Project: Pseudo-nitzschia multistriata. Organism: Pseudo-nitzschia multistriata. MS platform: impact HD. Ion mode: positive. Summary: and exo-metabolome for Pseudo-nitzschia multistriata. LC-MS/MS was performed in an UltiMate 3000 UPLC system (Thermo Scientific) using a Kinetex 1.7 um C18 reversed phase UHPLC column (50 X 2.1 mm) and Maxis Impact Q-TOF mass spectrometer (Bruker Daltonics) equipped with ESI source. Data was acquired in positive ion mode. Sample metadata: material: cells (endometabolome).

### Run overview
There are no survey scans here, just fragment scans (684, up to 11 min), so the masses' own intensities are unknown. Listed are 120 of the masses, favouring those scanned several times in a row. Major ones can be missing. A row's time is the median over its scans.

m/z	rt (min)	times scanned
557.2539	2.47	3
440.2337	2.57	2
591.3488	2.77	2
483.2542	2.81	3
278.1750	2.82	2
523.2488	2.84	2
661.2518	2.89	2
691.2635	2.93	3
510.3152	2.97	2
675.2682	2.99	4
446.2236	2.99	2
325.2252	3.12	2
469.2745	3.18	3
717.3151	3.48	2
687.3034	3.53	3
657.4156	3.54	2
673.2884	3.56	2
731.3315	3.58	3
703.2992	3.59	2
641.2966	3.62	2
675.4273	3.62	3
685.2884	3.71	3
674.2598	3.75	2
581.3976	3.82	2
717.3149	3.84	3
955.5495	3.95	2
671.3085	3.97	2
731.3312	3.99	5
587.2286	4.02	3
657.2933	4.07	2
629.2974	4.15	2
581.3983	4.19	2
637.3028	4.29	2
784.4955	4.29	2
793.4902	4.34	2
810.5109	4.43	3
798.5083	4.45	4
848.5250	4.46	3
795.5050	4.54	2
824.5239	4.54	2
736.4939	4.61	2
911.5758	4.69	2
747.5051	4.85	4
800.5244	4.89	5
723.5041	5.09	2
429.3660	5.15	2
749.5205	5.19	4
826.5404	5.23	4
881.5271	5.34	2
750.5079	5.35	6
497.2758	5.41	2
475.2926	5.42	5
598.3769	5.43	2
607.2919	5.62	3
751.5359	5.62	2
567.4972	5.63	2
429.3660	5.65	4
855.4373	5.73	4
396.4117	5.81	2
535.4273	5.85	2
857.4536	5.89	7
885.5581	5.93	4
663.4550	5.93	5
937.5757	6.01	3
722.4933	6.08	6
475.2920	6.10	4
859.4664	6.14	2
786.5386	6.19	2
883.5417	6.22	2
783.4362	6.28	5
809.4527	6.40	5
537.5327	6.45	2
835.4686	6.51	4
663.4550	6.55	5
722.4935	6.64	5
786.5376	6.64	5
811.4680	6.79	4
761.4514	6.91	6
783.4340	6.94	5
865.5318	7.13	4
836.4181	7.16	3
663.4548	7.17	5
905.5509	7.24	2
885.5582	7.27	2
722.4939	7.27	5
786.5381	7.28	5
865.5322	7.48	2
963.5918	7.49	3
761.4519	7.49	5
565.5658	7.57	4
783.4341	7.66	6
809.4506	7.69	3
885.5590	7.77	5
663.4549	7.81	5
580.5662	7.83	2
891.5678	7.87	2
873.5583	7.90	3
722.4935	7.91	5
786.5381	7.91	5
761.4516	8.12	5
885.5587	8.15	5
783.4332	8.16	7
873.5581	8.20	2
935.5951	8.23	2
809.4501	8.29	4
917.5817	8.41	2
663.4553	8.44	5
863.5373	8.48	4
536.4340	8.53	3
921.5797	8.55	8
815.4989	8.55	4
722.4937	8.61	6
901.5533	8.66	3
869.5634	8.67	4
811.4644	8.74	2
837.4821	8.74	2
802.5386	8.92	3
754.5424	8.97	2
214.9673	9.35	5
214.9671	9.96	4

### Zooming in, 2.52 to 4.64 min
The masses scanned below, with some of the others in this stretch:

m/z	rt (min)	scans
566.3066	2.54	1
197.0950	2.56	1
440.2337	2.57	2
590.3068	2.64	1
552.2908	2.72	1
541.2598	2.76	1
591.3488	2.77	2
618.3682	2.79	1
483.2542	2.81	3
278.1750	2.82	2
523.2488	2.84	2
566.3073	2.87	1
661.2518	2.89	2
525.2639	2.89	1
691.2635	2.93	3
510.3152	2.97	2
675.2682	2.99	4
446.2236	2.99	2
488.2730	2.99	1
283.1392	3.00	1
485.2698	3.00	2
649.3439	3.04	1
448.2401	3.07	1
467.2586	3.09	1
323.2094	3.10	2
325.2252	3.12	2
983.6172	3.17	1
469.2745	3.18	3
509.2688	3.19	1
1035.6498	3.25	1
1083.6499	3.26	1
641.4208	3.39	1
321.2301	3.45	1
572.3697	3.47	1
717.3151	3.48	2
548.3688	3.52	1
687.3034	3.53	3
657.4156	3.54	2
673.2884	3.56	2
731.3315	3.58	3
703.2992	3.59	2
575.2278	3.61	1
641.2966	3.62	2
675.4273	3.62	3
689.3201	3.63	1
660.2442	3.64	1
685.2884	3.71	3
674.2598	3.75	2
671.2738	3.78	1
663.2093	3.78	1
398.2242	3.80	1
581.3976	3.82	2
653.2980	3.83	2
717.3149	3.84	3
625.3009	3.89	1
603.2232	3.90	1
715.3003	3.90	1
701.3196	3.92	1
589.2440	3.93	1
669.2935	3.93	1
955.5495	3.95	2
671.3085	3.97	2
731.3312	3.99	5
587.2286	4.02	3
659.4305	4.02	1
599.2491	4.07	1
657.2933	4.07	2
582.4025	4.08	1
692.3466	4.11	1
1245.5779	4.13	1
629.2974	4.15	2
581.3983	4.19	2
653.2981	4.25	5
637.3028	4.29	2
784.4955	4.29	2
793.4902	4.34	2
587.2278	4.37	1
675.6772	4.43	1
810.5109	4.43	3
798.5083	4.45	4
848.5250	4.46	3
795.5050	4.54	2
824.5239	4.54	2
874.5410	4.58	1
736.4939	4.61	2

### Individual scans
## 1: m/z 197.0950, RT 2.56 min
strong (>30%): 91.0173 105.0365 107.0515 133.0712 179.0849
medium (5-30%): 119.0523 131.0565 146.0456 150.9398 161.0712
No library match. No confident formula. Mass differences fit H2O to 179.0849.

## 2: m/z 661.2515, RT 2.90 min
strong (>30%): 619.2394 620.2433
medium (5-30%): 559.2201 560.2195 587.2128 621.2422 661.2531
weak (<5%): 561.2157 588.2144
The ion is best explained as C36H31F2N8O3+.
Peak formulas, by exact mass:
  661.2531 precursor
  588.2144 C33H27FN7O3+ (loss of C3H4FN)
  559.2201 C31H27N8O3+

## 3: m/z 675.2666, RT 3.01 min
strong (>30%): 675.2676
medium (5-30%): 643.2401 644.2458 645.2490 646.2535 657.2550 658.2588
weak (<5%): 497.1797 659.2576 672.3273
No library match. No confident formula. Mass differences fit H2O to 657.2550, CH4O to 643.2401.

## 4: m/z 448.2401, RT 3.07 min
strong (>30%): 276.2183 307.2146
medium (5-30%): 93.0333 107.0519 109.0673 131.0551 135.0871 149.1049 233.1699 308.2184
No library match. No confident formula. Small ions: 93.0333 C6H5O+.

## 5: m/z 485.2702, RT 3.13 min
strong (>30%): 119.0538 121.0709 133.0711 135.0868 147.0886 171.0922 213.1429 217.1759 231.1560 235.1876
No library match. No confident formula. Small ions: 171.0922 C11H11N2+.

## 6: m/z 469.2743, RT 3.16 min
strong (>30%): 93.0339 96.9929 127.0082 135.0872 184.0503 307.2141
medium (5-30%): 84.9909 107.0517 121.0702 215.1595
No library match. No confident formula. Small ions: 93.0339 C6H5O+.

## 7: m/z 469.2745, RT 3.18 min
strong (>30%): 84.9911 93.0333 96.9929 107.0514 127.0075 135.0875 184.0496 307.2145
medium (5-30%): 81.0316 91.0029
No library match. No confident formula. Small ions: 93.0333 C6H5O+.

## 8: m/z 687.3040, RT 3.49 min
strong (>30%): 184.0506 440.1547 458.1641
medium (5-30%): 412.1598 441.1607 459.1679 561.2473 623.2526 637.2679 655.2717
Best ion formula, uncertain: C37H43N4O9+. A better scan would help confirm this.
Peak formulas, by exact mass:
  561.2473 C33H37O8+
  440.1547 C18H24N4O9+•
  412.1598 C19H26NO9+
  184.0506 C10H6N3O+

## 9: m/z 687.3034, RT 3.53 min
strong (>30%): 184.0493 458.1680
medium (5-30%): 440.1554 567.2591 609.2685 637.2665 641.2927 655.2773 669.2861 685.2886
Best ion formula, uncertain: C37H43N4O9+.

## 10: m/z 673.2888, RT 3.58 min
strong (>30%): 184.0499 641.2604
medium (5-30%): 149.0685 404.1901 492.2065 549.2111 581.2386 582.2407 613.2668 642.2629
Ion C36H41N4O9+, likely [M+H]+ of C36H40N4O9; structure open.
Peak formulas, by exact mass:
  641.2604 C35H37N4O8+ (loss of CH4O)
  613.2668 C34H37N4O7+ (loss of C2H4O2)
  581.2386 C33H33N4O6+ (loss of C3H8O3)
  549.2111 C31H33O9+
  492.2065 C34H26N3O+
  404.1901 C16H28N4O8+•
  184.0499 C10H6N3O+

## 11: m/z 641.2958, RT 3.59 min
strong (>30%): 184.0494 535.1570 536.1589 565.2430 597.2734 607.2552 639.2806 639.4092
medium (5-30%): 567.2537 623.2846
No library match. No confident formula. Mass differences fit H2O to 623.2846.

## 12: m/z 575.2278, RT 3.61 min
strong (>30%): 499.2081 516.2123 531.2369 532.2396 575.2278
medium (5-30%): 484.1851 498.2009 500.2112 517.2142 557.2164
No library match. No confident formula. Mass differences fit H2O to 557.2164, CO2 to 531.2369.

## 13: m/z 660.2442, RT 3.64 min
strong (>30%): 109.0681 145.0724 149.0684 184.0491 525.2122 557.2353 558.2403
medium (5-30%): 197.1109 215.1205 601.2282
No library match. No confident formula.

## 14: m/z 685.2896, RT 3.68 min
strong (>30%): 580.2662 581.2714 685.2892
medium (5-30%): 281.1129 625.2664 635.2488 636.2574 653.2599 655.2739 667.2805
Ion C37H41N4O9+, likely [M+H]+ of C37H40N4O9; structure open.
Peak formulas, by exact mass:
  685.2892 precursor
  655.2739 C36H39N4O8+ (loss of CH2O)
  653.2599 C36H37N4O8+ (loss of CH4O)
  636.2574 C36H36N4O7+•
  635.2488 C36H35N4O7+
  625.2664 C35H37N4O7+ (loss of C2H4O2)
  580.2662 C31H38N3O8+
  281.1129 C13H17N2O5+

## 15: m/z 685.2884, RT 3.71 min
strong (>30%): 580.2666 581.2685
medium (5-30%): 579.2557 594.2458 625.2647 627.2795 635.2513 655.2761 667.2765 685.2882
Ion C37H41N4O9+, likely [M+H]+ of C37H40N4O9; structure open.

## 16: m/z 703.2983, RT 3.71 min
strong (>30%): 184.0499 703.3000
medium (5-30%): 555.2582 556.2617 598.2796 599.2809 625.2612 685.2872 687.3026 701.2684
Best ion formula, uncertain: C37H43N4O10+.
Candidates for C37H42N4O10 [M+H]+, with the chance of each:
  CCC1c2cc3[nH]c(c(C(=O)C(=O)OC)c4nc(cc5[nH]c(cc(n2)C1C)c(C(C)=O)c5C)C(C)(O)C4(O)CCC(=O)OC)c(C(=O)OC)c3C, p=12%
  CCC1(O)c2cc3[nH]c(c(C(=O)C(=O)OC)c4nc(cc5[nH]c(cc(n2)C1(C)O)c(C(C)=O)c5C)C(C)C4CCC(=O)OC)c(C(=O)OC)c3C, p=8%
  other, p=80%
Peak formulas, by exact mass:
  703.3000 precursor
  685.2872 C37H41N4O9+ (loss of H2O)
  625.2612 C32H39N3O10+•
  598.2796 C36H40NO7+
  184.0499 C10H6N3O+

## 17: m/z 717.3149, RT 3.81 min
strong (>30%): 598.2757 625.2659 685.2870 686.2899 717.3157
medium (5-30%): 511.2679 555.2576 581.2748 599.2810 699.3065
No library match. No confident formula. Mass differences fit CH4O to 685.2870.

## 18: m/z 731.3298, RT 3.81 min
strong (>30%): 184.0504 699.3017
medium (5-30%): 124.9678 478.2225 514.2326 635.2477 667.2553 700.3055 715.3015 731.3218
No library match. No confident formula. Mass differences fit CH4O to 699.3017.

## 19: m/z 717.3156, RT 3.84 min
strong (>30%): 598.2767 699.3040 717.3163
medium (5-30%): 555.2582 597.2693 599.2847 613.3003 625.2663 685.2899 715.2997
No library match. Ranked ion formulas (unconfirmed): C41H46N2NaO8+ 0.18. Mass differences fit H2O to 699.3040.

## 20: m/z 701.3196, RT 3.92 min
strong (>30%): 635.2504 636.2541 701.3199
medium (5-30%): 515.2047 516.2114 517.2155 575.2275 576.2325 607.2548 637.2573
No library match. No confident formula.

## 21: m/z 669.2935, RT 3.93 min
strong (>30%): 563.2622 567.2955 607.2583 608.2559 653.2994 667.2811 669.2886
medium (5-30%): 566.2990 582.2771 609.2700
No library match. No confident formula. Mass differences fit C2H4O2 to 609.2700.

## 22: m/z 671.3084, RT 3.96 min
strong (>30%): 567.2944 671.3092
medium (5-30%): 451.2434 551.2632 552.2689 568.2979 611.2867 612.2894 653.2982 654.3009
Best ion formula, uncertain: C37H43N4O8+. Another ion of the same compound would help confirm this.
Peak formulas, by exact mass:
  671.3092 precursor
  653.2982 C37H41N4O7+ (loss of H2O)
  611.2867 C35H39N4O6+ (loss of C2H4O2)
  552.2689 C30H38N3O7+
  551.2632 C32H39O8+

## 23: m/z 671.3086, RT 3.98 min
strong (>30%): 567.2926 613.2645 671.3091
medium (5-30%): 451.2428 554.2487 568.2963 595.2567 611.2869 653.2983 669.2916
Best ion formula, uncertain: C37H43N4O8+. A better scan would help confirm this.
Peak formulas, by exact mass:
  671.3091 precursor
  653.2983 C37H41N4O7+ (loss of H2O)
  613.2645 C34H37N4O7+ (loss of C3H6O)
  611.2869 C35H39N4O6+ (loss of C2H4O2)
  554.2487 C29H36N3O8+

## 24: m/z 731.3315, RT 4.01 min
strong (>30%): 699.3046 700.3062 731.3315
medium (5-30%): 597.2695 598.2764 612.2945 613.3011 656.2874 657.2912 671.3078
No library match. No confident formula. Mass differences fit CH4O to 699.3046, C2H4O2 to 671.3078.

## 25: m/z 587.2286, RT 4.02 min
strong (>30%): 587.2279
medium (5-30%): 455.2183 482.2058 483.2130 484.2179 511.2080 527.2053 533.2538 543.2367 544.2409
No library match. Ranked ion formulas (unconfirmed): C26H39N2O11S+ 0.30. Mass differences fit CO2 to 543.2367, C2H4O2 to 527.2053.

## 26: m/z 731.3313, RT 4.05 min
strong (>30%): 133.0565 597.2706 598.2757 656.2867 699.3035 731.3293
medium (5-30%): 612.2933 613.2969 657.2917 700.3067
Best ion formula, uncertain: C40H43N8O6+.
Candidates for C40H42N8O6 [M+H]+, with the chance of each:
  COC(=O)NCC(=O)N1CCCC1c1ncc(-c2ccc(-c3ccc(-c4cnc(C5CCCN5C(=O)C(NC(=O)OC)c5ccccc5)[nH]4)cc3)cc2)[nH]1, p=15%
  COC(=O)NCC(=O)N1CCCC1c1ncc(-c2ccc(-c3ccc4cc(-c5cnc(C6CC7(CC7)CN6C(=O)CNC(=O)OC)[nH]5)ccc4c3)cc2)[nH]1, p=6%
  COC(=O)NCC(=O)N1CCCC1c1ncc(-c2ccc3cc(-c4ccc(-c5cnc(C6CC7(CC7)CN6C(=O)CNC(=O)OC)[nH]5)cc4)ccc3c2)[nH]1, p=5%
  COC(=O)NCC(=O)N1CCCC1c1ncc(-c2ccc(-c3ccc(-c4ccc(-c5cnc(C6CCCN6C(=O)CNC(=O)OC)[nH]5)cc4)cc3)cc2)[nH]1, p=5%
  COC(=O)NCC(=O)N1CCCC1c1ncc(-c2ccc3cc(-c4ccc(-c5cnc(C6C7CCC(C7)N6C(=O)CNC(=O)OC)[nH]5)cc4)ccc3c2)[nH]1, p=4%
  other, p=65%
Peak formulas, by exact mass:
  731.3293 precursor
  699.3035 C39H39N8O5+ (loss of CH4O)
  657.2917 C37H37N8O4+ (loss of C3H6O2)
  656.2867 C39H38N5O5+ (loss of CH5N3O)
  612.2933 C33H38N7O5+
  598.2757 C32H36N7O5+

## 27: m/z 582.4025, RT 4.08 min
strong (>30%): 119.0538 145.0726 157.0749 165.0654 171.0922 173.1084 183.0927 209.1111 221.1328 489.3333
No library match. No confident formula. Small ions: 171.0922 C11H11N2+, 165.0654 C8H9N2O2+.

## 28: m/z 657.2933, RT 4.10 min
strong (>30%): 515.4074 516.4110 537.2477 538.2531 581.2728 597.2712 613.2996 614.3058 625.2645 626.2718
Best ion formula, uncertain: C36H41N4O8+. Another ion of the same compound would help confirm this.
Peak formulas, by exact mass:
  626.2718 C35H38N4O7+•
  625.2645 C35H37N4O7+ (loss of CH4O)
  597.2712 C34H37N4O6+ (loss of C2H4O2)
  538.2531 C29H36N3O7+
  537.2477 C31H37O8+

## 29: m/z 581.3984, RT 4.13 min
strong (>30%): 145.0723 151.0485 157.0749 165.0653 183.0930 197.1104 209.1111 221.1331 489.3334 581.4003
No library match. No confident formula.

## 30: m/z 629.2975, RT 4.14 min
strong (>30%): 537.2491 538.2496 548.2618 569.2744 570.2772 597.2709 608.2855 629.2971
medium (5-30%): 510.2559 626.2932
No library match. No confident formula. Mass differences fit CH4O to 597.2709, C2H4O2 to 569.2744.

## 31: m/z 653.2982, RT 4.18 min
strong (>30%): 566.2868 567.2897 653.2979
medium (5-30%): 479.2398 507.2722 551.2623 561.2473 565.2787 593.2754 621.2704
Ion C37H41N4O7+, likely [M+H]+ of C37H40N4O7; structure open.

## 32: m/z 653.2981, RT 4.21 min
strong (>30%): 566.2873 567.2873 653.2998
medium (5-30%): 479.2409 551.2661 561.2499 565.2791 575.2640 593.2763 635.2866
Ion C37H41N4O7+, likely [M+H]+ of C37H40N4O7; structure open. Likely class: Tetrapyrroles and derivatives.
Candidates for C37H40N4O7 [M+H]+, with the chance of each:
  C=Cc1c(C)c2cc3nc(c4c5nc(cc6[nH]c(cc1[nH]2)c(C)c6CC)C(C)=C5C(=O)OC4(OC)C(=O)OC)C(CCC(=O)OC)C3C, p=15%
  C=Cc1c(C)c2cc3nc(c(C(=O)C(=O)OC)c4nc(cc5[nH]c(cc1[nH]2)c(C)c5CC)C(C)=C4C(=O)OC)C(CCC(=O)OC)C3C (in silico), p=5%
  other, p=80%
Peak formulas, by exact mass:
  653.2998 precursor
  635.2866 C37H39N4O6+ (loss of H2O)
  593.2763 C35H37N4O5+ (loss of C2H4O2)
  575.2640 C35H35N4O4+ (loss of C2H6O3)
  567.2873 C35H39N2O5+ (loss of C2H2N2O2)
  561.2499 C34H33N4O4+ (loss of C3H8O3)
  551.2661 C33H35N4O4+
  479.2409 C27H33N3O5+•

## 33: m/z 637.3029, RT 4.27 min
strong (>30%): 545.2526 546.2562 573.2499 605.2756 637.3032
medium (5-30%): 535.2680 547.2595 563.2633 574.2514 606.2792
Ion C37H41N4O6+, likely [M+H]+ of C37H40N4O6; structure open. Likely class: Tetrapyrroles and derivatives.
Candidates for C37H40N4O6 [M+H]+, with the chance of each:
  C=Cc1c(C)c2cc3[nH]c(cc4nc(c(CC(=O)OC)c5nc(cc1[nH]2)C(C)=C5C(=O)OC)C(CCC(=O)OC)C4C)c(C)c3C=C, p=33%
  C=Cc1cc2cc3[nH]c(cc4nc(cc5nc(cc1[nH]2)C(C)=C5CCC(=O)OC)C(CCC(=O)OC)=C4C)c(C)c3CCC(=O)OC, p=3%
  other, p=64%
Peak formulas, by exact mass:
  637.3032 precursor
  605.2756 C36H37N4O5+ (loss of CH4O)
  573.2499 C35H33N4O4+
  563.2633 C34H35N4O4+ (loss of C3H6O2)
  545.2526 C31H35N3O6+•
  535.2680 C30H37N3O6+•

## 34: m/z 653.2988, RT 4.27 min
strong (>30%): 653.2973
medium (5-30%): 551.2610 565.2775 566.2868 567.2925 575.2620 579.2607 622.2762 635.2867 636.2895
Ion C37H41N4O7+, likely [M+H]+ of C37H40N4O7; structure open.

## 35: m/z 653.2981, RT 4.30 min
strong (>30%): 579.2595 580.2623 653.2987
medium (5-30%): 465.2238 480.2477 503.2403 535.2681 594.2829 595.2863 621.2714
Ion C37H41N4O7+, likely [M+H]+ of C37H40N4O7; structure open.
Candidates for C37H40N4O7 [M+H]+, with the chance of each:
  C=Cc1c2[nH]c(c1C)C=C1N=C(C(=C(O)C(=O)OC)C3=NC(=CC4=NC(=C2)C(C)=C4CC)C(C)=C3C(=O)OC)C(CCC(=O)OC)C1C, p=13%
  other, p=87%
Peak formulas, by exact mass:
  653.2987 precursor
  621.2714 C36H37N4O6+ (loss of CH4O)
  594.2829 C35H38N4O5+•
  579.2595 C34H35N4O5+ (loss of C3H6O2)
  480.2477 C27H34N3O5+

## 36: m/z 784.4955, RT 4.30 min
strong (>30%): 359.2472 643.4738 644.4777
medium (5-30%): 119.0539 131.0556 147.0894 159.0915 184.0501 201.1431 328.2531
Fragments are those of a phosphatidylethanolamine. Mass fits PE 40:10, C45H70NO8P, as [M+H]+. Sum composition; the individual chains are not resolved.
Peak formulas, by exact mass:
  643.4738 C43H63O4+

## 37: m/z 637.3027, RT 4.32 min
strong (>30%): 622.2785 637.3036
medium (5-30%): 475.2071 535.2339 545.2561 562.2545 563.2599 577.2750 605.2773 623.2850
Ion C37H41N4O6+, likely [M+H]+ of C37H40N4O6; structure open. Likely class: Tetrapyrroles and derivatives. A better scan would help confirm this.
Candidates for C37H40N4O6 [M+H]+, with the chance of each:
  C=Cc1c(C)c2cc3[nH]c(cc4nc(c(CC(=O)OC)c5nc(cc1[nH]2)C(C)=C5C(=O)OC)C(CCC(=O)OC)C4C)c(C)c3C=C, p=30%
  C=Cc1cc2cc3[nH]c(cc4nc(cc5nc(cc1[nH]2)C(C)=C5CCC(=O)OC)C(CCC(=O)OC)=C4C)c(C)c3CCC(=O)OC, p=3%
  other, p=67%
Peak formulas, by exact mass:
  637.3036 precursor
  623.2850 C36H39N4O6+ (loss of CH2)
  622.2785 C36H38N4O6+•
  605.2773 C36H37N4O5+ (loss of CH4O)
  535.2339 C32H31N4O4+

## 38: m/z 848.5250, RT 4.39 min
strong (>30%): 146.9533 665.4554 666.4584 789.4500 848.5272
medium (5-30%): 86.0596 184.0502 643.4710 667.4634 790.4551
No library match. No confident formula. Mass differences fit C3H9N to 789.4500. Small ions: 86.0596 C4H8NO+.

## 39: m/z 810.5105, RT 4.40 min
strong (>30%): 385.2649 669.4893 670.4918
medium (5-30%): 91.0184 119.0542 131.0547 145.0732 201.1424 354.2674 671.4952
Fragments are those of a phosphatidylethanolamine. Mass fits PE 42:11, C47H72NO8P, as [M+H]+.
Peak formulas, by exact mass:
  669.4893 C45H65O4+

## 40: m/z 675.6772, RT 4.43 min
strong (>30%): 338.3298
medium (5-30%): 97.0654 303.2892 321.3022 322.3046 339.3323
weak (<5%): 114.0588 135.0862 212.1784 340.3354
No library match. Ranked ion formulas (unconfirmed): C44H87N2O2+ 0.13.

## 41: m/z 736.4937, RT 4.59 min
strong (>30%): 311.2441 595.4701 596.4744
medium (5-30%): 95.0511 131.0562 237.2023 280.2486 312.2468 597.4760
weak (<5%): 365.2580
[M+H]+ of PE 36:6, C41H70NO8P (rule-based lipid annotation). Sum composition; the individual chains are not resolved.

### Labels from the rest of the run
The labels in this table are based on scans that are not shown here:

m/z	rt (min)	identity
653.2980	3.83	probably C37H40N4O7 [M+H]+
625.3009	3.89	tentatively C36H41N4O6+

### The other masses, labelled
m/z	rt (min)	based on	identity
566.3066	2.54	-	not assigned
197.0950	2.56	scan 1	not assigned
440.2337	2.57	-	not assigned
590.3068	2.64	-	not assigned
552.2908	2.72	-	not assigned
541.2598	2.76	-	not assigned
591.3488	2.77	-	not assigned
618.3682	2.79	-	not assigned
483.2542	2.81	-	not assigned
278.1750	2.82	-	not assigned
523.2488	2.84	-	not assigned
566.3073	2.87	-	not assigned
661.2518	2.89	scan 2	C36H31F2N8O3+
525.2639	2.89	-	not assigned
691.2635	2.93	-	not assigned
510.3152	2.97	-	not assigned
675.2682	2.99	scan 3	not assigned
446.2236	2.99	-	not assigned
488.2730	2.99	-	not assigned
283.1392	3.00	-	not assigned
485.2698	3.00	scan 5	not assigned
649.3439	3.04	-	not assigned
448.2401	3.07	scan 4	not assigned
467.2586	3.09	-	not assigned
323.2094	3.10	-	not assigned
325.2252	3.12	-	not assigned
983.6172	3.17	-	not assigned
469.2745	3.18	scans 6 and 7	not assigned
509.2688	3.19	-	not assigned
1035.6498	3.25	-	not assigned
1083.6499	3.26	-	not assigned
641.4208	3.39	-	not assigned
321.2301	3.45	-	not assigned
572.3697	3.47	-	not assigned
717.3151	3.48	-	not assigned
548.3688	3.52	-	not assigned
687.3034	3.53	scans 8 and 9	tentatively C37H43N4O9+
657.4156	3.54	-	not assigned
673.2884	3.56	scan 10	probably C36H40N4O9 [M+H]+
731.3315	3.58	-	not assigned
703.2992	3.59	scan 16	tentatively C37H43N4O10+
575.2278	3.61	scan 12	not assigned
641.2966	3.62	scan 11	not assigned
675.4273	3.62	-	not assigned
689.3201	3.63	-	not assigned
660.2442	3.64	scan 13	not assigned
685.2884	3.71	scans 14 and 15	probably C37H40N4O9 [M+H]+
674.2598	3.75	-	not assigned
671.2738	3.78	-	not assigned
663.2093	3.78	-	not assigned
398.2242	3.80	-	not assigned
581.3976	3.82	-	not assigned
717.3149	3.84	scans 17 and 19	not assigned
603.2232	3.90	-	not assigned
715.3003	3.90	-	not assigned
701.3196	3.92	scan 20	not assigned
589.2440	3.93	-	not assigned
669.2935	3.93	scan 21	not assigned
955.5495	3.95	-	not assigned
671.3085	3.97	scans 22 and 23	tentatively C37H43N4O8+
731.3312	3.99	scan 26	tentatively C40H43N8O6+
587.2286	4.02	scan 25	not assigned
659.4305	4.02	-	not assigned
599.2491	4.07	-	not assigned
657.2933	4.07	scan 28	tentatively C36H41N4O8+
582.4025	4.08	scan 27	not assigned
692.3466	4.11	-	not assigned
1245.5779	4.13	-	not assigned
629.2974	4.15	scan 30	not assigned
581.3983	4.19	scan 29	not assigned
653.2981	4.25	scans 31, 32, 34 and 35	probably C37H40N4O7 [M+H]+
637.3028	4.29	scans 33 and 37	probably C37H40N4O6 [M+H]+
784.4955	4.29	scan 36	PE 40:10, C45H70NO8P [M+H]+
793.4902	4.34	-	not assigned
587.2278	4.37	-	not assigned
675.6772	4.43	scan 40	not assigned
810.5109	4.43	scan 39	PE 42:11, C47H72NO8P [M+H]+
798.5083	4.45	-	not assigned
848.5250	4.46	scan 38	not assigned
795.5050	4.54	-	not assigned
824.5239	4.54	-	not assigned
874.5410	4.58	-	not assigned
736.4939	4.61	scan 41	PE 36:6, C41H70NO8P [M+H]+